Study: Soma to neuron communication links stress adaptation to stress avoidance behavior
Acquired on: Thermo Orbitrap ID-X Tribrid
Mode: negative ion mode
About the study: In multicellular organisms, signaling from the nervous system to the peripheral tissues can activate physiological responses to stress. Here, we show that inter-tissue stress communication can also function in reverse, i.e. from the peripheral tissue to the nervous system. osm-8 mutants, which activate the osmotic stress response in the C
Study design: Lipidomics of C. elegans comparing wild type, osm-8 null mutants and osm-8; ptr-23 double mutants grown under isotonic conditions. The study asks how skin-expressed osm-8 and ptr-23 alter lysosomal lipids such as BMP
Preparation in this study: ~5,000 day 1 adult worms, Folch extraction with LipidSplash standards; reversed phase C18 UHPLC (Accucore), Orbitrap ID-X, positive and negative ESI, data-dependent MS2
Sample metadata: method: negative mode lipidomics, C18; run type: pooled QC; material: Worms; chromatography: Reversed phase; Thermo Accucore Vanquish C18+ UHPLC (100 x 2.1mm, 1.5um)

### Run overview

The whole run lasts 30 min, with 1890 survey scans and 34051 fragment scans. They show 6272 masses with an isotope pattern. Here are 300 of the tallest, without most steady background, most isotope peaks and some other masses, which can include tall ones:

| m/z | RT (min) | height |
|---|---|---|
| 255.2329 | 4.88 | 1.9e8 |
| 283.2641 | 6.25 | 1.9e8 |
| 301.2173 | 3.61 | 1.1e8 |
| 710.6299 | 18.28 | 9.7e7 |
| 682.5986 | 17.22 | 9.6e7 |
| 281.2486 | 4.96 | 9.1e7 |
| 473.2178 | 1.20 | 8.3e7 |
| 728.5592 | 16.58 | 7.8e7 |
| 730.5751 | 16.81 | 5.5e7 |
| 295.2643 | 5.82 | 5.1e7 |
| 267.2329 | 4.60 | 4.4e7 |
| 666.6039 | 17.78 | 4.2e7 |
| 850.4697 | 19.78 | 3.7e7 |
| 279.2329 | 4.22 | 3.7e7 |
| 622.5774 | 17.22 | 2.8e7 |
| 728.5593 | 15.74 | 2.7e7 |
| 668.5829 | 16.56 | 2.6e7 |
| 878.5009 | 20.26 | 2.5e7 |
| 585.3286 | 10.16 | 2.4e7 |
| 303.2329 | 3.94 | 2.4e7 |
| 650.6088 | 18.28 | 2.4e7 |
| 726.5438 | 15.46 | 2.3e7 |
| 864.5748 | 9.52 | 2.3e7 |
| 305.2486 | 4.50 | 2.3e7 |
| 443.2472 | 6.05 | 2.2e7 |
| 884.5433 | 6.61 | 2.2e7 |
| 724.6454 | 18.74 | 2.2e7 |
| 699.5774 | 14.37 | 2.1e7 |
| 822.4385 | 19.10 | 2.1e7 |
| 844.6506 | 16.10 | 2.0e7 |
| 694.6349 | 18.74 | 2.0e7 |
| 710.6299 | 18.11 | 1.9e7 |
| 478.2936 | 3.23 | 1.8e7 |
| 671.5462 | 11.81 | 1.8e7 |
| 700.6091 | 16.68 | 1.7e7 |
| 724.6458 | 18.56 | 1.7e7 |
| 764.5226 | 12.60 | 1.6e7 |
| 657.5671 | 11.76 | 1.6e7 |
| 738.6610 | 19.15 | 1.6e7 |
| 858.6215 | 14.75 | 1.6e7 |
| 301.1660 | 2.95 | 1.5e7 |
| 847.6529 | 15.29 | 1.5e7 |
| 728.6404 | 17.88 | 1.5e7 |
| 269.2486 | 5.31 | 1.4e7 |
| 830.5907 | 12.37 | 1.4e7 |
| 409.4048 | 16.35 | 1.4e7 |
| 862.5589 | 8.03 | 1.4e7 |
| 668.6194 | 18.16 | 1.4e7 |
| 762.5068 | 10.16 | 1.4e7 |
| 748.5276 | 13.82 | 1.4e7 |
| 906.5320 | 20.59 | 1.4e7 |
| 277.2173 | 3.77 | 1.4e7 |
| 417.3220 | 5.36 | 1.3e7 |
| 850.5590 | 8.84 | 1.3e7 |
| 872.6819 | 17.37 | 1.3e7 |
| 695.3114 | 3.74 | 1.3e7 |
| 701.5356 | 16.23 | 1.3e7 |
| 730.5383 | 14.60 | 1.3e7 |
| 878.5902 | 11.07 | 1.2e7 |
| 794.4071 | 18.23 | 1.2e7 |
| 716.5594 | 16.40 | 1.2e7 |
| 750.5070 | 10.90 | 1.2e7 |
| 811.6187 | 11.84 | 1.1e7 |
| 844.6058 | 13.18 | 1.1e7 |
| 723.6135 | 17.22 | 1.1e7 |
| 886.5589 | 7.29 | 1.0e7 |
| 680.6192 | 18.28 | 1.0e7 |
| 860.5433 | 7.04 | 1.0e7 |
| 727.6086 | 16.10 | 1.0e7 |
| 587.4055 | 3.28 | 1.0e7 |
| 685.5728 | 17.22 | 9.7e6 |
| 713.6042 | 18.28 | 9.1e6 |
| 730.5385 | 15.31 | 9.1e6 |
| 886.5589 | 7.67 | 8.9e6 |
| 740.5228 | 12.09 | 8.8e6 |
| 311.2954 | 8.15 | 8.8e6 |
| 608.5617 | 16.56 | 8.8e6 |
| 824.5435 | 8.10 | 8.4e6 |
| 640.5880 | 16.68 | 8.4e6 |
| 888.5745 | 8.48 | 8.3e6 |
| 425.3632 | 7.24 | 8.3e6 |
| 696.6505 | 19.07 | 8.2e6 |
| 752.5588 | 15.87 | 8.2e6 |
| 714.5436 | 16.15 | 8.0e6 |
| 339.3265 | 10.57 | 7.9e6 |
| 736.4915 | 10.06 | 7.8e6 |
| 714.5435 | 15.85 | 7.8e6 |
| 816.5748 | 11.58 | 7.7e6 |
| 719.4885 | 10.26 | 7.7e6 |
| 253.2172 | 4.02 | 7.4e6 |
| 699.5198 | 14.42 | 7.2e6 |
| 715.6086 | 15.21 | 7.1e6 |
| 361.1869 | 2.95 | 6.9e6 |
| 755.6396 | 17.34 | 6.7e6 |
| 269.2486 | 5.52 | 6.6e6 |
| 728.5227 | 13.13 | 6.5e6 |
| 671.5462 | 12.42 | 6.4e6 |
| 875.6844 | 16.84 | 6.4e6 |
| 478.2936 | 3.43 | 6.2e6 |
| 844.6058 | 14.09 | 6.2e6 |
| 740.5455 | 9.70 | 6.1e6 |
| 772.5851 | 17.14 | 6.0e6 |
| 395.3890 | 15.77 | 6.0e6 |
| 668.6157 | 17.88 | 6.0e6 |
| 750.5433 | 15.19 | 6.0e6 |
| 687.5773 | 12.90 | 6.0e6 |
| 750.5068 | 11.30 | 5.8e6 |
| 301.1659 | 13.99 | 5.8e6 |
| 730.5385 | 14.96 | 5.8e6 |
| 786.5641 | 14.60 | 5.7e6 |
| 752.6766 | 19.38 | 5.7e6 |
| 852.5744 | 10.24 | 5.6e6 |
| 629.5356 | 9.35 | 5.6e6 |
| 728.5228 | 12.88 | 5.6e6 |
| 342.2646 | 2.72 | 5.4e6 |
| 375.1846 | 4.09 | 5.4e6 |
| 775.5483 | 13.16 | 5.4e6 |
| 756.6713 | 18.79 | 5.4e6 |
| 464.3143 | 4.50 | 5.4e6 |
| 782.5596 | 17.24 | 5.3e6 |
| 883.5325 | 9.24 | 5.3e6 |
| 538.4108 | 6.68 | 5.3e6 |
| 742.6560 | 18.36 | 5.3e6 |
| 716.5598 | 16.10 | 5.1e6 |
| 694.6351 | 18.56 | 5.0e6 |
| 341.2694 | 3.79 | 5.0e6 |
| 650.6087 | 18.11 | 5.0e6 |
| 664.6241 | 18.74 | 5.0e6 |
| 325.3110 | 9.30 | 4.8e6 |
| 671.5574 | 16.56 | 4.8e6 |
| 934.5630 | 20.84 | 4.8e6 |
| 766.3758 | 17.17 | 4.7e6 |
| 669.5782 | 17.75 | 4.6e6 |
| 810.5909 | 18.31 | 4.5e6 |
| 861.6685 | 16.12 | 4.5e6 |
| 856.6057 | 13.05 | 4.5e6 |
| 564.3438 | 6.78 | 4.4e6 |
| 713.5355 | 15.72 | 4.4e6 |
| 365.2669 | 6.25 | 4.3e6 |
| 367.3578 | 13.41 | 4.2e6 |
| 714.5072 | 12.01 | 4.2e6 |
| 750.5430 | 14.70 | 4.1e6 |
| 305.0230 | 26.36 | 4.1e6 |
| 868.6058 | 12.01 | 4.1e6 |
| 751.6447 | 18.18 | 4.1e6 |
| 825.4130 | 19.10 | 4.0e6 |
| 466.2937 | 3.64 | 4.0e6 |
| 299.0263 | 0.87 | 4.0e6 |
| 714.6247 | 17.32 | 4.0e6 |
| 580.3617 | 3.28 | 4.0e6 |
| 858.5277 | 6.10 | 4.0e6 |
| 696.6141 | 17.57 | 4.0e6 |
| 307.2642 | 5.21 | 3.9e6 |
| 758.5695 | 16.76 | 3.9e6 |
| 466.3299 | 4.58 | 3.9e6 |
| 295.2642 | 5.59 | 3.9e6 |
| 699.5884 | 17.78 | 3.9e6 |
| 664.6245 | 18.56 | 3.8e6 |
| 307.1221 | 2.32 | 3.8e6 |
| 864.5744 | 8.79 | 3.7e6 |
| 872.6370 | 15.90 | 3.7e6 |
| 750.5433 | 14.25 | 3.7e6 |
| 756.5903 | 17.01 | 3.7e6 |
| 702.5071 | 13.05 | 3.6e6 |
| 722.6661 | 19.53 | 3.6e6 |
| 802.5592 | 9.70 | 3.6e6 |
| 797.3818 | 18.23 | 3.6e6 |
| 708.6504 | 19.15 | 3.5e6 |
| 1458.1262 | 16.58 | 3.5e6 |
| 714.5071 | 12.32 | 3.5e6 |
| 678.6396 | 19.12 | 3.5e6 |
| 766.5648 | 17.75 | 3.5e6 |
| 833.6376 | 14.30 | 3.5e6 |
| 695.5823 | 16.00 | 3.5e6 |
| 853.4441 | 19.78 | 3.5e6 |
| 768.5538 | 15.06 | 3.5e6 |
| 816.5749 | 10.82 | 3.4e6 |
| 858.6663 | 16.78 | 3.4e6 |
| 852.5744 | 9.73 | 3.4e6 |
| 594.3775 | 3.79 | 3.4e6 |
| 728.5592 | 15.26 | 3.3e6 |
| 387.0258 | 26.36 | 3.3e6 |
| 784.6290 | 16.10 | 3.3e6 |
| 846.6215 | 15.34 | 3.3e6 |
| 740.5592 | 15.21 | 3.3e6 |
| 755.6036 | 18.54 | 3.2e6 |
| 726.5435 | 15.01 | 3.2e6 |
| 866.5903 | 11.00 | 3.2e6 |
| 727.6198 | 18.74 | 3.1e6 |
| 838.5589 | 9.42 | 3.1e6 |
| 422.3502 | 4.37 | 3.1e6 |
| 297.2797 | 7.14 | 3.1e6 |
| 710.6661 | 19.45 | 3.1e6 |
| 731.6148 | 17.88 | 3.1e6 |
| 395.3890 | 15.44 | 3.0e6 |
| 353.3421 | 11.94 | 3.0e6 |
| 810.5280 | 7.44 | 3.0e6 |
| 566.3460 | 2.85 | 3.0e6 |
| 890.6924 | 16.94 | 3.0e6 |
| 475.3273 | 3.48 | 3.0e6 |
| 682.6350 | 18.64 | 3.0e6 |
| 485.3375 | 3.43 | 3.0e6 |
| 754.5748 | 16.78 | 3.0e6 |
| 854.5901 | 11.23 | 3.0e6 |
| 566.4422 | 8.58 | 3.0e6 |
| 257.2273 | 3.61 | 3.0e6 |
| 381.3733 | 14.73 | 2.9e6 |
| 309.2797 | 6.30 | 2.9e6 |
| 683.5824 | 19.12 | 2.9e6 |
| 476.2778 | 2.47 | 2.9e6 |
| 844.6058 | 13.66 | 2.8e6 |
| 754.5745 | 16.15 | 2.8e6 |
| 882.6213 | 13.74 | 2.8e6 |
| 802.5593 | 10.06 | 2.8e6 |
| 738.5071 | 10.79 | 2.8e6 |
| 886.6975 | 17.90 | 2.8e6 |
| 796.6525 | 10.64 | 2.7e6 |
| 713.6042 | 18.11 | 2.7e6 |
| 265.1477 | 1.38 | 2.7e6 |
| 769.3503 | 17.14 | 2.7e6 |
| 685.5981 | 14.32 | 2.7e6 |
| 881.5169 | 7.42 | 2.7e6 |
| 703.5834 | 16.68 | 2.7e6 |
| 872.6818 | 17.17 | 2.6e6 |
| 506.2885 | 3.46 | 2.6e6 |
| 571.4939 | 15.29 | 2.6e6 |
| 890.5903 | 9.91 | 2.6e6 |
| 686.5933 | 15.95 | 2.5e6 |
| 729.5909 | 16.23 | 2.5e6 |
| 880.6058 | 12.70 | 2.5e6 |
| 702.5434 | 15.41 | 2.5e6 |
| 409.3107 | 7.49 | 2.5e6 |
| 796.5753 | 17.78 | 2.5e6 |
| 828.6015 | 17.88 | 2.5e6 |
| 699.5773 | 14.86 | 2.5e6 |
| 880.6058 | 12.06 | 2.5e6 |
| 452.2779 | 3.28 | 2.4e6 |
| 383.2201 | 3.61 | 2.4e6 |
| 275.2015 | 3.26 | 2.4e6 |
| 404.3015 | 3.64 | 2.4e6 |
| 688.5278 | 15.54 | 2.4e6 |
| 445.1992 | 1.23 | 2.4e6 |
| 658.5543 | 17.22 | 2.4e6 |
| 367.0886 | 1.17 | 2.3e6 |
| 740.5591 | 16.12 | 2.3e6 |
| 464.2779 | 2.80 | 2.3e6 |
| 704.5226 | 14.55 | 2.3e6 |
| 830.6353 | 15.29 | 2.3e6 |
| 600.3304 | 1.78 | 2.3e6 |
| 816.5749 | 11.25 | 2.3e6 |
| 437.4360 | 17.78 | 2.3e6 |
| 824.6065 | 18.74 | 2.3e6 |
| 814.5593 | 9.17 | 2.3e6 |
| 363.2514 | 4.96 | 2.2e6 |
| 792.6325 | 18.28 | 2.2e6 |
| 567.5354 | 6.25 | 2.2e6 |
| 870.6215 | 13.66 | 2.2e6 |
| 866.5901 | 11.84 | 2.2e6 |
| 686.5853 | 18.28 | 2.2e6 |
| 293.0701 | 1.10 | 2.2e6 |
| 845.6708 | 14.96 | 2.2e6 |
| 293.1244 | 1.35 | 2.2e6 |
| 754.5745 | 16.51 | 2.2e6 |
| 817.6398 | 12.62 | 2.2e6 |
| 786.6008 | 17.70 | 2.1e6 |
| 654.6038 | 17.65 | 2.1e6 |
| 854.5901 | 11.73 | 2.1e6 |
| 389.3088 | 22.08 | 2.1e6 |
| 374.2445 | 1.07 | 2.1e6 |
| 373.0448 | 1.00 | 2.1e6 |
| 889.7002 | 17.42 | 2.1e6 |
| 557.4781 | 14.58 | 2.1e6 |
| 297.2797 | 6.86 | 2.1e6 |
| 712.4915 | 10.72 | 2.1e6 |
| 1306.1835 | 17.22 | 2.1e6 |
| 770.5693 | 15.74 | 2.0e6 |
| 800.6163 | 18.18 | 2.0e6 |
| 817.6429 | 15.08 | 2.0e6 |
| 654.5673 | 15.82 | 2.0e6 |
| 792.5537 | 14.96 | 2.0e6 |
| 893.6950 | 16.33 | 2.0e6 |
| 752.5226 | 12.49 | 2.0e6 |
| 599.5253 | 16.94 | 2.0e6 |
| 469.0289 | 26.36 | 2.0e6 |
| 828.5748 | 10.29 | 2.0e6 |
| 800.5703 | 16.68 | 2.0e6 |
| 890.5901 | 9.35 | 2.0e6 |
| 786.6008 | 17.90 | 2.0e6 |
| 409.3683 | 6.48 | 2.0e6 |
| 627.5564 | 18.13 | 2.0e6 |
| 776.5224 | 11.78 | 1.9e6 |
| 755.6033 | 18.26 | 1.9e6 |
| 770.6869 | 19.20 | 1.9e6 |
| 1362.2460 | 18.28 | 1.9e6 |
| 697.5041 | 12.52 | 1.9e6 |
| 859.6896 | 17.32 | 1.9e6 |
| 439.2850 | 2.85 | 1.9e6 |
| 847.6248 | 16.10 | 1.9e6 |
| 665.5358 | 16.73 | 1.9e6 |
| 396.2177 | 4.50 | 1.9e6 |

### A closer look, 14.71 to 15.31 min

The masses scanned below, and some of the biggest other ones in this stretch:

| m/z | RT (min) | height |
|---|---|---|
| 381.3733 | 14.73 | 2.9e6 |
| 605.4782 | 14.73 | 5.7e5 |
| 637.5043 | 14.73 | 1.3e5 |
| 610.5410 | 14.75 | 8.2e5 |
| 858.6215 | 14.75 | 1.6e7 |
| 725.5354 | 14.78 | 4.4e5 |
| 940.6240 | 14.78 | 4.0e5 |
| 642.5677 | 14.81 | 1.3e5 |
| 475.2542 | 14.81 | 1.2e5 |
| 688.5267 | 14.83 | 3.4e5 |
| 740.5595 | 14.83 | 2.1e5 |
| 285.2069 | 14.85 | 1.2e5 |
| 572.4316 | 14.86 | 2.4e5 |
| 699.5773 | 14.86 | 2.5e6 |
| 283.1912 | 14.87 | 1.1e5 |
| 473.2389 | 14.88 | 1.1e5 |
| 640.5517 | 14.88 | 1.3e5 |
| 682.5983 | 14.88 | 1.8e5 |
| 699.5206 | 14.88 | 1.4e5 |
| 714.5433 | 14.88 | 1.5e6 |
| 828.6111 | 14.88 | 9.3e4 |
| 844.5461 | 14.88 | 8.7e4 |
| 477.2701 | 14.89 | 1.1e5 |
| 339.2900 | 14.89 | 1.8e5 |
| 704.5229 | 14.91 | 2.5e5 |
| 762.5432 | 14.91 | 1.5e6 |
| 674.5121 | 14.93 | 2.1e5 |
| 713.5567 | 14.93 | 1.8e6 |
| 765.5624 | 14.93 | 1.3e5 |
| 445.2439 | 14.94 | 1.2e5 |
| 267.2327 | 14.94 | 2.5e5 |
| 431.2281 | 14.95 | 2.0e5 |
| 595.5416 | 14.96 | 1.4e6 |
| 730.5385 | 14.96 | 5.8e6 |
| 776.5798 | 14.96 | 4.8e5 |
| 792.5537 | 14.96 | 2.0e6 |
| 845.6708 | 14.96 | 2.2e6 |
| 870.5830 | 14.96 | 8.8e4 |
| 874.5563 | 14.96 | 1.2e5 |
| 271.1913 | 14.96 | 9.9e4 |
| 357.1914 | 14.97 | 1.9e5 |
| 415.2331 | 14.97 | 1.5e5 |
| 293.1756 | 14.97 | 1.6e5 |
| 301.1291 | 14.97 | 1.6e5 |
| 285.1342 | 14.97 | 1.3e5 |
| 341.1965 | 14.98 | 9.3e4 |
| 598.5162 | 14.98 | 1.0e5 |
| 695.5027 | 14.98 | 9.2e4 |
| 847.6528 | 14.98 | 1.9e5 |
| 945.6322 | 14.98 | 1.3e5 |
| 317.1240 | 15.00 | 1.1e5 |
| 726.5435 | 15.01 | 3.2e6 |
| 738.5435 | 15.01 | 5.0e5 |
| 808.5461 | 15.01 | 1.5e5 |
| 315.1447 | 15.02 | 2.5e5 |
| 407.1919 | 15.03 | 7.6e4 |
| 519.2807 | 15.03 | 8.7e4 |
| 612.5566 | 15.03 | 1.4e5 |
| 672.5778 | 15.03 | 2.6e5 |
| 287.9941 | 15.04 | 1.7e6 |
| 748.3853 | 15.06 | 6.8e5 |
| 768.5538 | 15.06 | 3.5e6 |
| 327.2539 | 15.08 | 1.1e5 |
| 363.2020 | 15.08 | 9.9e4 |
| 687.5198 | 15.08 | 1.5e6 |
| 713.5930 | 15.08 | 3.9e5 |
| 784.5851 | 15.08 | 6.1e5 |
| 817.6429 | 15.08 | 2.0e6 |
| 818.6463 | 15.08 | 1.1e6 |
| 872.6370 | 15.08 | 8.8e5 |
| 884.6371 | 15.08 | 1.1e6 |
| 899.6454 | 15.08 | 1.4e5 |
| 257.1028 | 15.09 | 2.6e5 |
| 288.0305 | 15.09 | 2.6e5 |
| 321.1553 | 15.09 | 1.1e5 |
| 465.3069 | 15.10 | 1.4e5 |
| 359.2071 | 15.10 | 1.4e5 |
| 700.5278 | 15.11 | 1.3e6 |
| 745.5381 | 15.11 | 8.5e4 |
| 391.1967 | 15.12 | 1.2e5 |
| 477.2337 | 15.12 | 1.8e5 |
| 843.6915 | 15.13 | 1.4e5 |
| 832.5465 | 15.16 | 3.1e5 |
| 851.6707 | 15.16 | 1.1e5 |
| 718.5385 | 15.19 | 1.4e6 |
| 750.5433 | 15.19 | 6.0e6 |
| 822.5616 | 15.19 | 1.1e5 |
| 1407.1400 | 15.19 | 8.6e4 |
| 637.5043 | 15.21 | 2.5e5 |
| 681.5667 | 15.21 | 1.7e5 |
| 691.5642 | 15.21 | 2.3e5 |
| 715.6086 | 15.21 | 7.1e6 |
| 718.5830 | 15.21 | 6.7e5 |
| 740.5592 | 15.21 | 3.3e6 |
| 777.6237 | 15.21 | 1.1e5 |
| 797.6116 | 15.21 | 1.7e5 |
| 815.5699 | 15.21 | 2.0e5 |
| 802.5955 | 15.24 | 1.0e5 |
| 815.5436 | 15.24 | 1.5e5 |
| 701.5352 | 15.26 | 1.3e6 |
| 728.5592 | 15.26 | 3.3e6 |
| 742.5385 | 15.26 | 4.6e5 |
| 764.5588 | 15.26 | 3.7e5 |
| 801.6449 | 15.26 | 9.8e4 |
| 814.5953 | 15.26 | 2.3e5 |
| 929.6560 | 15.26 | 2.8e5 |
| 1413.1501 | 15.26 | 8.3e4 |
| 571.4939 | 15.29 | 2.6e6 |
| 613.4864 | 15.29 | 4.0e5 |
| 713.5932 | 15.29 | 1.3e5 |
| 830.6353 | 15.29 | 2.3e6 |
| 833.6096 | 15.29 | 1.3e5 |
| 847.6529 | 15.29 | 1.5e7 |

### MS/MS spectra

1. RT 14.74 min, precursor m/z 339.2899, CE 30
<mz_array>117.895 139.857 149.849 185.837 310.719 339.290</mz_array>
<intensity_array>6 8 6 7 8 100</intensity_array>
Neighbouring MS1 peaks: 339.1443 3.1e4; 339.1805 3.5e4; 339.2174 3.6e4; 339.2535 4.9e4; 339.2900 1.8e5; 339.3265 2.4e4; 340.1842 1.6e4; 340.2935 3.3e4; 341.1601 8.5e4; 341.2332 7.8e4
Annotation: Ion formula probably C21H39O3-. A better scan would help confirm this.

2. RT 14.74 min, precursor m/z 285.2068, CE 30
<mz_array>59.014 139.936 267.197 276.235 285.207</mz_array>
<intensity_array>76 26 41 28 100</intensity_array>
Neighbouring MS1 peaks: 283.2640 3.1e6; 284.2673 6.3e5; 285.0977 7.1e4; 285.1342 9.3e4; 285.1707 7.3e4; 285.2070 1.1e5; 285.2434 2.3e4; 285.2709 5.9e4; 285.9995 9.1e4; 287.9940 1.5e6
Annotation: Likely formula C16H30O4 ([M-H]-, ion C16H29O4-). The spectrum may be mixed.

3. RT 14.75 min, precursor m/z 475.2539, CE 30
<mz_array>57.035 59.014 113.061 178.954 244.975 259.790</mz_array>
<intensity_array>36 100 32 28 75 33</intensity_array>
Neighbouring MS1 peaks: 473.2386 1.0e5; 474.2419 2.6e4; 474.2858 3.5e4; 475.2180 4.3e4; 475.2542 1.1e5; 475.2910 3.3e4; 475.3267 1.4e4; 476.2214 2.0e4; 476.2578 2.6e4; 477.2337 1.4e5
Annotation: Ion formula probably C23H39O10-. A better scan would help confirm this.

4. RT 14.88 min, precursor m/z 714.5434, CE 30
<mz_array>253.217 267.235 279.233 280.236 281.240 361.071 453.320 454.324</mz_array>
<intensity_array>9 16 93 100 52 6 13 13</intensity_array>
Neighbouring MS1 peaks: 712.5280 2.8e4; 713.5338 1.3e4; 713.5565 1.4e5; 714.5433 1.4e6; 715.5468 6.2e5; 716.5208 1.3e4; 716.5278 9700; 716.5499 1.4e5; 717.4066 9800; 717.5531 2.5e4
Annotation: Ion formula probably C40H77NO7P-. Class: Glycerophospholipids.

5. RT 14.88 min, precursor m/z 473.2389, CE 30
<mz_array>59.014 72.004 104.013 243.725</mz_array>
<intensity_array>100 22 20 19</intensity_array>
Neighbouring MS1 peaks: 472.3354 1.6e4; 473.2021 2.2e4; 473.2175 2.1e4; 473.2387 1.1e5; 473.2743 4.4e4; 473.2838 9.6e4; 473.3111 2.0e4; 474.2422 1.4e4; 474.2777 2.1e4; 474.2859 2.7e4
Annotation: Ion formula probably C23H37O10-. A better scan would help confirm this. The spectrum may be mixed.

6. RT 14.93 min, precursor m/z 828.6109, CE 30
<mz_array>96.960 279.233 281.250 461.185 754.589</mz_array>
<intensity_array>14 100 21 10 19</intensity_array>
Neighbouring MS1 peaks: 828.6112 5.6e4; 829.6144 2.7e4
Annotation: Probably PC O-36:3, C44H84NO7P, as [M+CH3COO]-.

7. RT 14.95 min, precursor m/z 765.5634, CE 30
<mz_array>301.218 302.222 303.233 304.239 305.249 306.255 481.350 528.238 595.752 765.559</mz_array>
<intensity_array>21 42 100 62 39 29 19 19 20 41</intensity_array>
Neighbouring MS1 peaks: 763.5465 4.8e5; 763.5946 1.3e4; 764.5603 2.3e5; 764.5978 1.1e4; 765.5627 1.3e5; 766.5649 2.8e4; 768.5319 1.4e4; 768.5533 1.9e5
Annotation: Ion formula C44H79NO7P-; adduct and structure open. What was isolated is the M+1 isotope of that ion.

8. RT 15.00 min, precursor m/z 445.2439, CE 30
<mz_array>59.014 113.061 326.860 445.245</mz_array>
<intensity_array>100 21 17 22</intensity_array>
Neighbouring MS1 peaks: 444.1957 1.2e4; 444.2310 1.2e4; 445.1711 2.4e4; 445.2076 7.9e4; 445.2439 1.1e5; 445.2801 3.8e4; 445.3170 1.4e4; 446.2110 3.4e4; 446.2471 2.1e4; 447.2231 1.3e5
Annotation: Ion formula probably C22H37O9-. A better scan would help confirm this. The spectrum may be mixed.

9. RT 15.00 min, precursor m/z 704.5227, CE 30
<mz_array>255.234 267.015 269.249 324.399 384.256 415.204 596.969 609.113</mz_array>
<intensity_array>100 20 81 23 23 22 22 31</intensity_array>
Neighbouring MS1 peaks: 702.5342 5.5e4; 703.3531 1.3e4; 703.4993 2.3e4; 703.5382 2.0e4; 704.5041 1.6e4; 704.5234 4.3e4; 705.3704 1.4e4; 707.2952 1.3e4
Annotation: A weak lead: PE 33:0, C38H76NO8P, [M-H]-.

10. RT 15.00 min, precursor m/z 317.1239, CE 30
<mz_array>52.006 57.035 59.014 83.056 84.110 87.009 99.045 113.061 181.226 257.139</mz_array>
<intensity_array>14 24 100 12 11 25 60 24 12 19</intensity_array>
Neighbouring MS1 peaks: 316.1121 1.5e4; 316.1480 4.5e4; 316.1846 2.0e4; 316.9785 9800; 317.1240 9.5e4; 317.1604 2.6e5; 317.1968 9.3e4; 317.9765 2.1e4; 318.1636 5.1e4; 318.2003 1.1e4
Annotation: Ion formula probably C14H21O8-. The spectrum may be mixed.

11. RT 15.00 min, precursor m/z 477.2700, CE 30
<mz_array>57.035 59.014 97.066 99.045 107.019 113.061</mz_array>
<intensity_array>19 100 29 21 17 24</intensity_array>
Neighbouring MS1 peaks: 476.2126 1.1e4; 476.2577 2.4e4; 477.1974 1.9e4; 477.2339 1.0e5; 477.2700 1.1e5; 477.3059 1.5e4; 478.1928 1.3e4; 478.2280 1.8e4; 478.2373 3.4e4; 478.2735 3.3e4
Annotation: Ion formula probably C23H41O10-. Another ion of the same compound would help confirm this. The spectrum may be mixed.

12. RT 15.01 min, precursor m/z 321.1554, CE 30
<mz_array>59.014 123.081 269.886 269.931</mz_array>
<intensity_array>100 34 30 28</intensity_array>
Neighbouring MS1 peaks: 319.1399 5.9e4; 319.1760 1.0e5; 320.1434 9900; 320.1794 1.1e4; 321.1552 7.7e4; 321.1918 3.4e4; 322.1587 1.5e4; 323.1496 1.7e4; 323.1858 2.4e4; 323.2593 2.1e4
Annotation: Ion formula probably C14H25O8-.

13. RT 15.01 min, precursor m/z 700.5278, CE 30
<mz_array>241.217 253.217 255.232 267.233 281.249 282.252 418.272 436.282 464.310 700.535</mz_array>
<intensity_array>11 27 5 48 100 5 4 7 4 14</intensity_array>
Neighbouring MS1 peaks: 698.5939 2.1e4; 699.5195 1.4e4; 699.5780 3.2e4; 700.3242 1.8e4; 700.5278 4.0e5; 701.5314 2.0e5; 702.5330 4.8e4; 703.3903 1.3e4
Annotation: Likely formula C39H76NO7P ([M-H]-, ion C39H75NO7P-). Class: Glycerophospholipids.

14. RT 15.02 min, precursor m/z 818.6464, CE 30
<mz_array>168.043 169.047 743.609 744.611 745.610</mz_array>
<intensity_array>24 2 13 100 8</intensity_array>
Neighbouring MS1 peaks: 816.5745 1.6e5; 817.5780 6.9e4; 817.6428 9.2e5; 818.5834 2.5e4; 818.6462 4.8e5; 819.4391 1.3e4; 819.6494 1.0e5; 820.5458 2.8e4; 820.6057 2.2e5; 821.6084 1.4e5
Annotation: Ion formula C45H90N2O8P-; adduct and structure open. What was isolated is the M+1 isotope of that ion.

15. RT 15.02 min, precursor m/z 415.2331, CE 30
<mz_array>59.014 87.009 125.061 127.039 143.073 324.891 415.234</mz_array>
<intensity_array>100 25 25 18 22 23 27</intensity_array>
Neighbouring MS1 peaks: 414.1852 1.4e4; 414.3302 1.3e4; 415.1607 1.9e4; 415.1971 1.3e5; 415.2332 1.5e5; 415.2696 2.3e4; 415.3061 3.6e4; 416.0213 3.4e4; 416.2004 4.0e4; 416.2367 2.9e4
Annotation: Ion formula probably C21H35O8-. The spectrum may be mixed.

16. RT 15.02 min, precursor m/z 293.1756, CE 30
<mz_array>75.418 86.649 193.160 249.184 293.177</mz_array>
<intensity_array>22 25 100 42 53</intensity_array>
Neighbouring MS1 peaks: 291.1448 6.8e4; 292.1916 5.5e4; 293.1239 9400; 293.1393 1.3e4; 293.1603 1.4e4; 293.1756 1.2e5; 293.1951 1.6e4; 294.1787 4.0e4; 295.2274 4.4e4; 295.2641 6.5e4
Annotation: Likely formula C17H26O4 ([M-H]-, ion C17H25O4-). A better scan would help confirm this.

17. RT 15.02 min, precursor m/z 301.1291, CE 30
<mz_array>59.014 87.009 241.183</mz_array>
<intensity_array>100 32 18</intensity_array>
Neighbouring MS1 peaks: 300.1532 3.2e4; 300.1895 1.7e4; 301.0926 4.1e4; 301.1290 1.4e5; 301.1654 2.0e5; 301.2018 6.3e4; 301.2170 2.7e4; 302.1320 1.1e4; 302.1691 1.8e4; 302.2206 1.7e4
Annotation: Ion formula probably C14H21O7-. The spectrum may be mixed.

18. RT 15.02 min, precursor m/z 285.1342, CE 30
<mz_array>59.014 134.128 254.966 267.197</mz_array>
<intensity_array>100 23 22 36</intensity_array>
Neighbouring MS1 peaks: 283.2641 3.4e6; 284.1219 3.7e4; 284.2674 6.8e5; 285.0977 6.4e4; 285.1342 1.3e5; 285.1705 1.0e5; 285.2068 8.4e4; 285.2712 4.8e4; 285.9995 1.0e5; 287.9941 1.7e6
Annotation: Ion formula probably C14H21O6-. The spectrum may be mixed.

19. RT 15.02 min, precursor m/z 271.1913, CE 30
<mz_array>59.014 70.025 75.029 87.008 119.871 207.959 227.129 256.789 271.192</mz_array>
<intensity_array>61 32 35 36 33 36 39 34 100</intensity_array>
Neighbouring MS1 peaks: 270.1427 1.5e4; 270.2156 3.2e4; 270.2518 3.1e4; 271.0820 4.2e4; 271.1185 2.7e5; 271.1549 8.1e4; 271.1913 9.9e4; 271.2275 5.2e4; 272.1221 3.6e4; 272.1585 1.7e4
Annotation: Ion formula probably C15H27O4-. The spectrum may be mixed.

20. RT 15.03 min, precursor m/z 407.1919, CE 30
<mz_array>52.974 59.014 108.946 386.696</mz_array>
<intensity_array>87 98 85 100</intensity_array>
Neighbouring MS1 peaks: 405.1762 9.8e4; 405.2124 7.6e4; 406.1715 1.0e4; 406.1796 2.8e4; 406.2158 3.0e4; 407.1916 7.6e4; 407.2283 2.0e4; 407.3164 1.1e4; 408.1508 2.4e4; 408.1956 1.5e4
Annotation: Ion formula probably C18H31O10-. A better scan would help confirm this. Some main peaks are unassigned, so the spectrum may be mixed.

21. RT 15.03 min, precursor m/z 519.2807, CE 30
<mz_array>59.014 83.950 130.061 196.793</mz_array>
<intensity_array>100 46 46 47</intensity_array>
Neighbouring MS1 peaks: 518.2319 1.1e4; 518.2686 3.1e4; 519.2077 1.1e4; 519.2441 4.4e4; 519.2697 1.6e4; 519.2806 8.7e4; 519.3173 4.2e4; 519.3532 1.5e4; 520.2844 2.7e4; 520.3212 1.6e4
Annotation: Ion formula probably C25H43O11-. Another ion of the same compound would help confirm this. Some main peaks are unassigned, so the spectrum may be mixed. The spectrum may be mixed.

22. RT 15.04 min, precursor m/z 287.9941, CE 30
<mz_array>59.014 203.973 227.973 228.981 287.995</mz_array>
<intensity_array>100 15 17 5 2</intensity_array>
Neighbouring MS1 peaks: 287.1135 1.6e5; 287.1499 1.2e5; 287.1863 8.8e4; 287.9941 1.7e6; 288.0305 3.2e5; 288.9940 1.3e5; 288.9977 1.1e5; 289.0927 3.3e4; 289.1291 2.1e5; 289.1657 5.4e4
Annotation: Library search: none. Tentative formulas, best first: C8H8N3O5P2- 0.67; C6H11NO8PS- 0.18. The first would be C8H9N3O5P2 as [M-H]-. Mass differences fit C2H4O2 to 227.973.

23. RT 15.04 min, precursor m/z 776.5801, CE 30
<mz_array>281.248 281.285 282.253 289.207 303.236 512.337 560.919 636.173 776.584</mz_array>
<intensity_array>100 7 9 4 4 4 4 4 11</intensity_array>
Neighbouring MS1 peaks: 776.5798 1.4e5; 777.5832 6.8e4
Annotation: Likely formula C42H84NO9P ([M-H]-, ion C42H83NO9P-). Class: Glycerophospholipids.

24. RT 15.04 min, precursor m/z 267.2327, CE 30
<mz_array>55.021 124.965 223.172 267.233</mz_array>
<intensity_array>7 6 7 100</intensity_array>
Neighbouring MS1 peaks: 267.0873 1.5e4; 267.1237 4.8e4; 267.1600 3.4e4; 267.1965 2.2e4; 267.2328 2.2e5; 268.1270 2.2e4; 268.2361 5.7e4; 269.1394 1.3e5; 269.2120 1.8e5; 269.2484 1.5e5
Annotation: Ion formula probably C17H31O2-. Another ion of the same compound would help confirm this.

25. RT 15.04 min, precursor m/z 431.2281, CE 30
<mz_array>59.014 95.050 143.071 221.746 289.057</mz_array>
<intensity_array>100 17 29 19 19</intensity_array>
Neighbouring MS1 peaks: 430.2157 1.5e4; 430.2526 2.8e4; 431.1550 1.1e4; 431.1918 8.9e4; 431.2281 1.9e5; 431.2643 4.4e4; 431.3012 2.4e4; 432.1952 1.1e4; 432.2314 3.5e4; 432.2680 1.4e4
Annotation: Ion formula probably C21H35O9-. A better scan would help confirm this.

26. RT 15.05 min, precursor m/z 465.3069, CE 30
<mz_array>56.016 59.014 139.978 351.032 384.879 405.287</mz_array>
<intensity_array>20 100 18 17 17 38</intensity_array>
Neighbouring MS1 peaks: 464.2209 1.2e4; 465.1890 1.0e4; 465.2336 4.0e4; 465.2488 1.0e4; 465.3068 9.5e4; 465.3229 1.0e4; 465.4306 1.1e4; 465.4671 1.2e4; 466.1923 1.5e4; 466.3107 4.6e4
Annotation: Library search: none. No formula scored well. Mass differences fit C2H4O2 to 405.287. The spectrum may be mixed.

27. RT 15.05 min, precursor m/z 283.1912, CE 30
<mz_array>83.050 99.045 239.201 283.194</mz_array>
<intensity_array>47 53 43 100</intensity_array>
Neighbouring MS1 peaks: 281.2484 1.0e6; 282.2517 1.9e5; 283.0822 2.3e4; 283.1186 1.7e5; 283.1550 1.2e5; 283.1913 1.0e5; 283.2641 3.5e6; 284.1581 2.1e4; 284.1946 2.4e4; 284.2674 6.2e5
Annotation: Likely formula C16H28O4 ([M-H]-, ion C16H27O4-). The spectrum may be mixed.

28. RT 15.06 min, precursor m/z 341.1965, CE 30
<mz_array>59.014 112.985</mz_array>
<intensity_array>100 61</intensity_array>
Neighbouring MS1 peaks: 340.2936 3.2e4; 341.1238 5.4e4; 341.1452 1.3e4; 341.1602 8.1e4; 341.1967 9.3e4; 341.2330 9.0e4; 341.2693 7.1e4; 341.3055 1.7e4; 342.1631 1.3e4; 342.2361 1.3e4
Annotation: Ion formula probably C18H29O6-. The spectrum may be mixed.

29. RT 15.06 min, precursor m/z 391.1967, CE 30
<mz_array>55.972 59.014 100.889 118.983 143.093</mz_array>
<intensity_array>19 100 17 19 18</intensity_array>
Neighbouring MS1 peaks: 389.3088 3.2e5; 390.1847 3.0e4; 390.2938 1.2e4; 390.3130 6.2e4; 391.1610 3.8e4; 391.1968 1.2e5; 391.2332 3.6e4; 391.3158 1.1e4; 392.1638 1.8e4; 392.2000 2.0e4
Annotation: Ion formula probably C18H31O9-.

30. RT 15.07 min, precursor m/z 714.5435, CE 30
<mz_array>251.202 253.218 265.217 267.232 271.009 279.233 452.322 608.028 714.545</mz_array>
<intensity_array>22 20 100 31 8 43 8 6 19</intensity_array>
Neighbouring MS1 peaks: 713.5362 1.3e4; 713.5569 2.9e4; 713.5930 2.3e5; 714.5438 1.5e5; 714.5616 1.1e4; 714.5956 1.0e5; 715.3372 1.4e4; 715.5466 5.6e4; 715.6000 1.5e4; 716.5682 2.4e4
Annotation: Likely formula C40H78NO7P ([M-H]-, ion C40H77NO7P-). Class: Glycerophospholipids.

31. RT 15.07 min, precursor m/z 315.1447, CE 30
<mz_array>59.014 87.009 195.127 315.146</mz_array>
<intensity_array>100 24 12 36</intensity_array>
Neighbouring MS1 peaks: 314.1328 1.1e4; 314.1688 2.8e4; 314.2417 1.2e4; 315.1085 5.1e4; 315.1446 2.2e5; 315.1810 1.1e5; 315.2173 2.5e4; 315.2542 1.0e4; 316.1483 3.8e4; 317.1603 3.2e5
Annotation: Ion formula probably C15H23O7-. A better scan would help confirm this.

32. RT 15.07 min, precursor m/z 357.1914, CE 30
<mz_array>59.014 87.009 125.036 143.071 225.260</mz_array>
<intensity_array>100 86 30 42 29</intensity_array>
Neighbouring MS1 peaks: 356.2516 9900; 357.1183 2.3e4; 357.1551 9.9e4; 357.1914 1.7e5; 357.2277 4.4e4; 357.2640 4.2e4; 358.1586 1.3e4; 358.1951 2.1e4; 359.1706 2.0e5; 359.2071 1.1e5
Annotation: Ion formula probably C18H29O7-. The spectrum may be mixed.

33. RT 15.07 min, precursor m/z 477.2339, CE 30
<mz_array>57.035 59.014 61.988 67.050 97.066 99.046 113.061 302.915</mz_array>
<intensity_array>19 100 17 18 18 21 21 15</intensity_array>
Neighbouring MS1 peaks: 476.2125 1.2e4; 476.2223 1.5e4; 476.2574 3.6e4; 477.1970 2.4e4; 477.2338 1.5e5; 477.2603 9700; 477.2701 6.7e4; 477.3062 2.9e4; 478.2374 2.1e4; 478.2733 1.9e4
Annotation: Ion formula probably C22H37O11-.

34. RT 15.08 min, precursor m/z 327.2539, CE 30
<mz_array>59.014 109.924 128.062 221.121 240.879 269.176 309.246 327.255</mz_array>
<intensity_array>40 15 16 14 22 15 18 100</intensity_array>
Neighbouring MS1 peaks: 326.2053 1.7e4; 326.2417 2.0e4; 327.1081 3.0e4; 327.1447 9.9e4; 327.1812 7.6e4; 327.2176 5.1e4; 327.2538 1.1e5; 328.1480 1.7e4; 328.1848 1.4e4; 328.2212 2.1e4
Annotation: Ion formula probably C19H35O4-. The spectrum may be mixed.

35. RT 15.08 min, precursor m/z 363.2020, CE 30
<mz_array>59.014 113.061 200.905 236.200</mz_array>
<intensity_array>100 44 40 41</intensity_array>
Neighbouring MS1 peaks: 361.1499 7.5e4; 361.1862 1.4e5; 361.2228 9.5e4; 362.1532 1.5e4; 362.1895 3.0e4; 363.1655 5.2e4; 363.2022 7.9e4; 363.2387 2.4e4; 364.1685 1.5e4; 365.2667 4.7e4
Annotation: Ion formula probably C17H31O8-.

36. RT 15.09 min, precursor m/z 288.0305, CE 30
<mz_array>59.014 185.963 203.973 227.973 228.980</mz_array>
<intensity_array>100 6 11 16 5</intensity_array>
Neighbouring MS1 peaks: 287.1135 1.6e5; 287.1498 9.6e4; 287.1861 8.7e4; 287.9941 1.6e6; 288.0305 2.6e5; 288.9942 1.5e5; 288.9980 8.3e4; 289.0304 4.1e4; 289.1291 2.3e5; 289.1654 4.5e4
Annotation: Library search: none. Tentative formulas, best first: C11H12Cl2N3O2- 0.24. The spectrum may be mixed.

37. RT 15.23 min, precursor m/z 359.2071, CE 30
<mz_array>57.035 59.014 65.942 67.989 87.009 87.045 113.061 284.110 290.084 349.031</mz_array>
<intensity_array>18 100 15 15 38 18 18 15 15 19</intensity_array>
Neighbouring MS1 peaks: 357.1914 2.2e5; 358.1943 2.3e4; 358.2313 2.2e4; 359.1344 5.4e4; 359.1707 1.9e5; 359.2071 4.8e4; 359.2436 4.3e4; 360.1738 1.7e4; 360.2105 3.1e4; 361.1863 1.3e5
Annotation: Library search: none. No formula scored well. The spectrum may be mixed.

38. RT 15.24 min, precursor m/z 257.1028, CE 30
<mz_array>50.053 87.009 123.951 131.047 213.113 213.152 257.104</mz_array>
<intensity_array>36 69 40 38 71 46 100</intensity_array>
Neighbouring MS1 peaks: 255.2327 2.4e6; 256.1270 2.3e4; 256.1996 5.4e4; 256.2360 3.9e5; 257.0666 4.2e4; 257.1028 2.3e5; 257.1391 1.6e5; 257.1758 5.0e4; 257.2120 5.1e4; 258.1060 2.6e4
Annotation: Ion formula probably C12H17O6-. The spectrum may be mixed.

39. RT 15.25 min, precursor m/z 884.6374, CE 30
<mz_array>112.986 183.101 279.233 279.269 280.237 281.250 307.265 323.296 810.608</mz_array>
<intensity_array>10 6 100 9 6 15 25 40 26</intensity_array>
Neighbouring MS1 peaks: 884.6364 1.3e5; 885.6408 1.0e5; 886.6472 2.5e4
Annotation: Ion formula probably C49H91NO10P-.

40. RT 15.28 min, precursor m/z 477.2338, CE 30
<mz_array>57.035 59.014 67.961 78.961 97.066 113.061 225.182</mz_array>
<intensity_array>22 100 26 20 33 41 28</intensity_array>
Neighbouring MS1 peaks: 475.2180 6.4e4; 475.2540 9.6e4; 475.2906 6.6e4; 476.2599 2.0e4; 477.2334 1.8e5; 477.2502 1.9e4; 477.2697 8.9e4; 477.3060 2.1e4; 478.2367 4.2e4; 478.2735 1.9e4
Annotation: Ion formula probably C22H37O11-.

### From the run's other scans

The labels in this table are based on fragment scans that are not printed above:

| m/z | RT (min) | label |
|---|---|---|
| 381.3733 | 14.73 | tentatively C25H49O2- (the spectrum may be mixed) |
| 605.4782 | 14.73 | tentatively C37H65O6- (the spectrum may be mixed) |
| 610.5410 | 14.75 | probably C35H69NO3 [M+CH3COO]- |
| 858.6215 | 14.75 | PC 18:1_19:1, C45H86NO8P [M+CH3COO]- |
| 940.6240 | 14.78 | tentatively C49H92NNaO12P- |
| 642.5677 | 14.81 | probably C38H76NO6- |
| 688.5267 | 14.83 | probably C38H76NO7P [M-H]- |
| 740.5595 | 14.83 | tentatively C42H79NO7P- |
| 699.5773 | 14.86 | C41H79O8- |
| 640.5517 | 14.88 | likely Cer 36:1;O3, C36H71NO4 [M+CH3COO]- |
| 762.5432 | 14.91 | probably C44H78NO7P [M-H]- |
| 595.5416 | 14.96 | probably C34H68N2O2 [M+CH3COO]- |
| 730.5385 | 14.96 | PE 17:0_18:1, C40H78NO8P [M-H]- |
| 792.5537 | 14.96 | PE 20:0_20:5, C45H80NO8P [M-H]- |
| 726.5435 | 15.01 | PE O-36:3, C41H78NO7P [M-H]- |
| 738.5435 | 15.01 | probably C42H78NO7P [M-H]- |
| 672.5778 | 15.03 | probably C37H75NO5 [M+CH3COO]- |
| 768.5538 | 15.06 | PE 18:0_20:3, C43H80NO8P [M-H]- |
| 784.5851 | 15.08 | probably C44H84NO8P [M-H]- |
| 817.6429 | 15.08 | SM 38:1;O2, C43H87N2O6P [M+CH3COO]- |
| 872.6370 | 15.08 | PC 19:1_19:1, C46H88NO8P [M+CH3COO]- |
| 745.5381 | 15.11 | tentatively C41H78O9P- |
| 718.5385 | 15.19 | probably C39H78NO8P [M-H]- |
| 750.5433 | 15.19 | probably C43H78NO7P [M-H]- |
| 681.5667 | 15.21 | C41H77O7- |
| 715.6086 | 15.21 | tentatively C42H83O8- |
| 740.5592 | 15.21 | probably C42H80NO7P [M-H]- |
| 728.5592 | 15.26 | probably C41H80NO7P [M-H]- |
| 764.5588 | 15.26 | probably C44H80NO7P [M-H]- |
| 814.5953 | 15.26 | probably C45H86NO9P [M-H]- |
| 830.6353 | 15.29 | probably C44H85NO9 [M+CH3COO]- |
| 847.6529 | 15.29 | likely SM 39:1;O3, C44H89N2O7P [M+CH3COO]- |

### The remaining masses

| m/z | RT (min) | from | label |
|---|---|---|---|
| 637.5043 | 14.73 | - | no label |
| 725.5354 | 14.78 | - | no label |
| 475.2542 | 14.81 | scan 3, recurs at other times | tentatively C23H39O10- (perhaps background, or a peak's tail) |
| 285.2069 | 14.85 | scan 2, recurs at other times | probably C16H30O4 [M-H]- (the spectrum may be mixed) (perhaps background, or a peak's tail) |
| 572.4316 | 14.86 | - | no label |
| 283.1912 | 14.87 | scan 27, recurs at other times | probably C16H28O4 [M-H]- (the spectrum may be mixed) (perhaps background, or a peak's tail) |
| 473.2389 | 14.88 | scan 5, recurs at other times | tentatively C23H37O10- (the spectrum may be mixed) (perhaps background, or a peak's tail) |
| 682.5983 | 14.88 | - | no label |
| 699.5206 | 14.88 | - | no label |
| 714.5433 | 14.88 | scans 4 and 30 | probably C40H78NO7P [M-H]- |
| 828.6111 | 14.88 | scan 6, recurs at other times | likely PC O-36:3, C44H84NO7P [M+CH3COO]- (perhaps background, or a peak's tail) |
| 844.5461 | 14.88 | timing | probably [M-H+CH3COONa]- of the molecule that gives 762.5432 (C44H78NO7P) |
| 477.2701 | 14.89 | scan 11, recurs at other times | tentatively C23H41O10- (the spectrum may be mixed) (perhaps background, or a peak's tail) |
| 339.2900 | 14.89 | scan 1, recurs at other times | tentatively C21H39O3- (perhaps background, or a peak's tail) |
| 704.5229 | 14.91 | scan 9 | tentatively PE 33:0, C38H76NO8P [M-H]- |
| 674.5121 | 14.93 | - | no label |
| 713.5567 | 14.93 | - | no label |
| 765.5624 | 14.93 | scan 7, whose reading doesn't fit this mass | no label |
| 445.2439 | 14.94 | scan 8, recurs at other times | tentatively C22H37O9- (the spectrum may be mixed) (perhaps background, or a peak's tail) |
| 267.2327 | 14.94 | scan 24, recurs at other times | tentatively C17H31O2- (perhaps background, or a peak's tail) |
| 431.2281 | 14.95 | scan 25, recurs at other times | tentatively C21H35O9- (perhaps background, or a peak's tail) |
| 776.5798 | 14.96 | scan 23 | probably C42H84NO9P [M-H]- |
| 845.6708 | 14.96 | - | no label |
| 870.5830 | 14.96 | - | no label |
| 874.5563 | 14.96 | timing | probably [M-H+CH3COONa]- of the molecule that gives 792.5537 (PE 20:0_20:5) |
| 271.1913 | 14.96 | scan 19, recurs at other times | tentatively C15H27O4- (the spectrum may be mixed) (perhaps background, or a peak's tail) |
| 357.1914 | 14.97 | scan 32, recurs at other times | tentatively C18H29O7- (the spectrum may be mixed) (perhaps background, or a peak's tail) |
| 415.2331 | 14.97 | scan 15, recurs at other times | tentatively C21H35O8- (the spectrum may be mixed) (perhaps background, or a peak's tail) |
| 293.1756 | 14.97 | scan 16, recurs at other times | probably C17H26O4 [M-H]- (perhaps background, or a peak's tail) |
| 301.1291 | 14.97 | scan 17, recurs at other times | tentatively C14H21O7- (the spectrum may be mixed) (perhaps background, or a peak's tail) |
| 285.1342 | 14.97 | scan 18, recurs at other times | tentatively C14H21O6- (the spectrum may be mixed) (perhaps background, or a peak's tail) |
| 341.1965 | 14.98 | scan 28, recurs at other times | tentatively C18H29O6- (the spectrum may be mixed) (perhaps background, or a peak's tail) |
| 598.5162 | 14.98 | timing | probably [M+NO3]- of the molecule that gives 595.5416 (C34H68N2O2) |
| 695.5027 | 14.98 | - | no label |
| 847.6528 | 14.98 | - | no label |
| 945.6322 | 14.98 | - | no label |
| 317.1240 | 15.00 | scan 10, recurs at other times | tentatively C14H21O8- (the spectrum may be mixed) (perhaps background, or a peak's tail) |
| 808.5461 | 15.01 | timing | probably [M-H+CH3COONa]- of the molecule that gives 726.5435 (PE O-36:3) |
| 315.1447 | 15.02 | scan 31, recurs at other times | tentatively C15H23O7- (perhaps background, or a peak's tail) |
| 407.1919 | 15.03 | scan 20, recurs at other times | tentatively C18H31O10- (the spectrum may be mixed) (perhaps background, or a peak's tail) |
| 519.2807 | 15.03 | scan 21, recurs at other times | tentatively C25H43O11- (the spectrum may be mixed) (perhaps background, or a peak's tail) |
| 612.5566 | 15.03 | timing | probably [M-H]- of the molecule that gives 672.5778 (C37H75NO5) |
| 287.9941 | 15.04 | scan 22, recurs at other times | no label (perhaps background, or a peak's tail) |
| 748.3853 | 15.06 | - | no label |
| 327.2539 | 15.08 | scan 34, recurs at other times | tentatively C19H35O4- (the spectrum may be mixed) (perhaps background, or a peak's tail) |
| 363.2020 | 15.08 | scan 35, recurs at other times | tentatively C17H31O8- (perhaps background, or a peak's tail) |
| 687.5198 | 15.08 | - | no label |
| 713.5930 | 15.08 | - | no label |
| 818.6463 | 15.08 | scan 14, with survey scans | probably an isotope peak of 817.6429 |
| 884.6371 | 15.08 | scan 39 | tentatively C49H91NO10P- |
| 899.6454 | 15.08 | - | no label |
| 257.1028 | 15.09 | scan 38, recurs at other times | tentatively C12H17O6- (the spectrum may be mixed) (perhaps background, or a peak's tail) |
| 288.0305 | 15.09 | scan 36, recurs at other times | no label (perhaps background, or a peak's tail) |
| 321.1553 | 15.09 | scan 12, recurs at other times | tentatively C14H25O8- (perhaps background, or a peak's tail) |
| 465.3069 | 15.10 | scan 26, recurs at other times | no label (perhaps background, or a peak's tail) |
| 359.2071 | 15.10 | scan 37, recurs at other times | no label (perhaps background, or a peak's tail) |
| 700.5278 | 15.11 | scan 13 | probably C39H76NO7P [M-H]- |
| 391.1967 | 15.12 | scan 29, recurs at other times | tentatively C18H31O9- (perhaps background, or a peak's tail) |
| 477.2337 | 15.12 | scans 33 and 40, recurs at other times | tentatively C22H37O11- (perhaps background, or a peak's tail) |
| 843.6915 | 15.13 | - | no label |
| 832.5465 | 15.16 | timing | probably [M-H+CH3COONa]- of the molecule that gives 750.5433 (C43H78NO7P) |
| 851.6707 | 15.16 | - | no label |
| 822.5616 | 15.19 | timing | probably [M-H+CH3COONa]- of the molecule that gives 740.5592 (C42H80NO7P) |
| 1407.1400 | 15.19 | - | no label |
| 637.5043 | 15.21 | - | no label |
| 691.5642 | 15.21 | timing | probably [M+Cl]- of the molecule that gives 715.6086 (tentatively C40H80O6) |
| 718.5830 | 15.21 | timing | probably [M+NO3]- of the molecule that gives 715.6086 (tentatively C40H80O6) |
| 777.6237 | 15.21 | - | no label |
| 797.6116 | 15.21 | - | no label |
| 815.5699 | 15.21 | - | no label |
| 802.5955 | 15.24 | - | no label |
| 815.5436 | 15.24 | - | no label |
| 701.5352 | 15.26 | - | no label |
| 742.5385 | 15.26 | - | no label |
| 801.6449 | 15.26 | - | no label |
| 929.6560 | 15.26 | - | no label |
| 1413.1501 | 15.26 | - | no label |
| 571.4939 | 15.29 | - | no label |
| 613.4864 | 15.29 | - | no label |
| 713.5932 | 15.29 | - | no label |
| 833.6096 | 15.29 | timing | probably [M+NO3]- of the molecule that gives 830.6353 (C44H85NO9) |

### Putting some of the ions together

- At 14.91 min, 2 masses probably come from one molecule, C44H78NO7P: 762.5432 [M-H]- and 844.5461 [M-H+CH3COONa]-.
- At 14.96 min, 2 masses probably come from one molecule, PE 20:0_20:5 (C45H80NO8P): 792.5537 [M-H]- and 874.5563 [M-H+CH3COONa]-.
- At 14.96 min, 2 masses probably come from one molecule, C34H68N2O2: 595.5416 [M+CH3COO]- and 598.5162 [M+NO3]-.
- At 15.01 min, 2 masses probably come from one molecule, PE O-36:3 (C41H78NO7P): 726.5435 [M-H]- and 808.5461 [M-H+CH3COONa]-.
- At 15.03 min, 2 masses probably come from one molecule, C37H75NO5: 672.5778 [M+CH3COO]- and 612.5566 [M-H]-.
- At 15.19 min, 2 masses probably come from one molecule, C43H78NO7P: 750.5433 [M-H]- and 832.5465 [M-H+CH3COONa]-.
- At 15.21 min, 2 masses probably come from one molecule, C42H80NO7P: 740.5592 [M-H]- and 822.5616 [M-H+CH3COONa]-.
- At 15.21 min, 3 masses probably come from one molecule, C40H80O6: 715.6086 [M+CH3COO]-, 691.5642 [M+Cl]- and 718.5830 [M+NO3]-.
- At 15.29 min, 2 masses probably come from one molecule, C44H85NO9: 830.6353 [M+CH3COO]- and 833.6096 [M+NO3]-.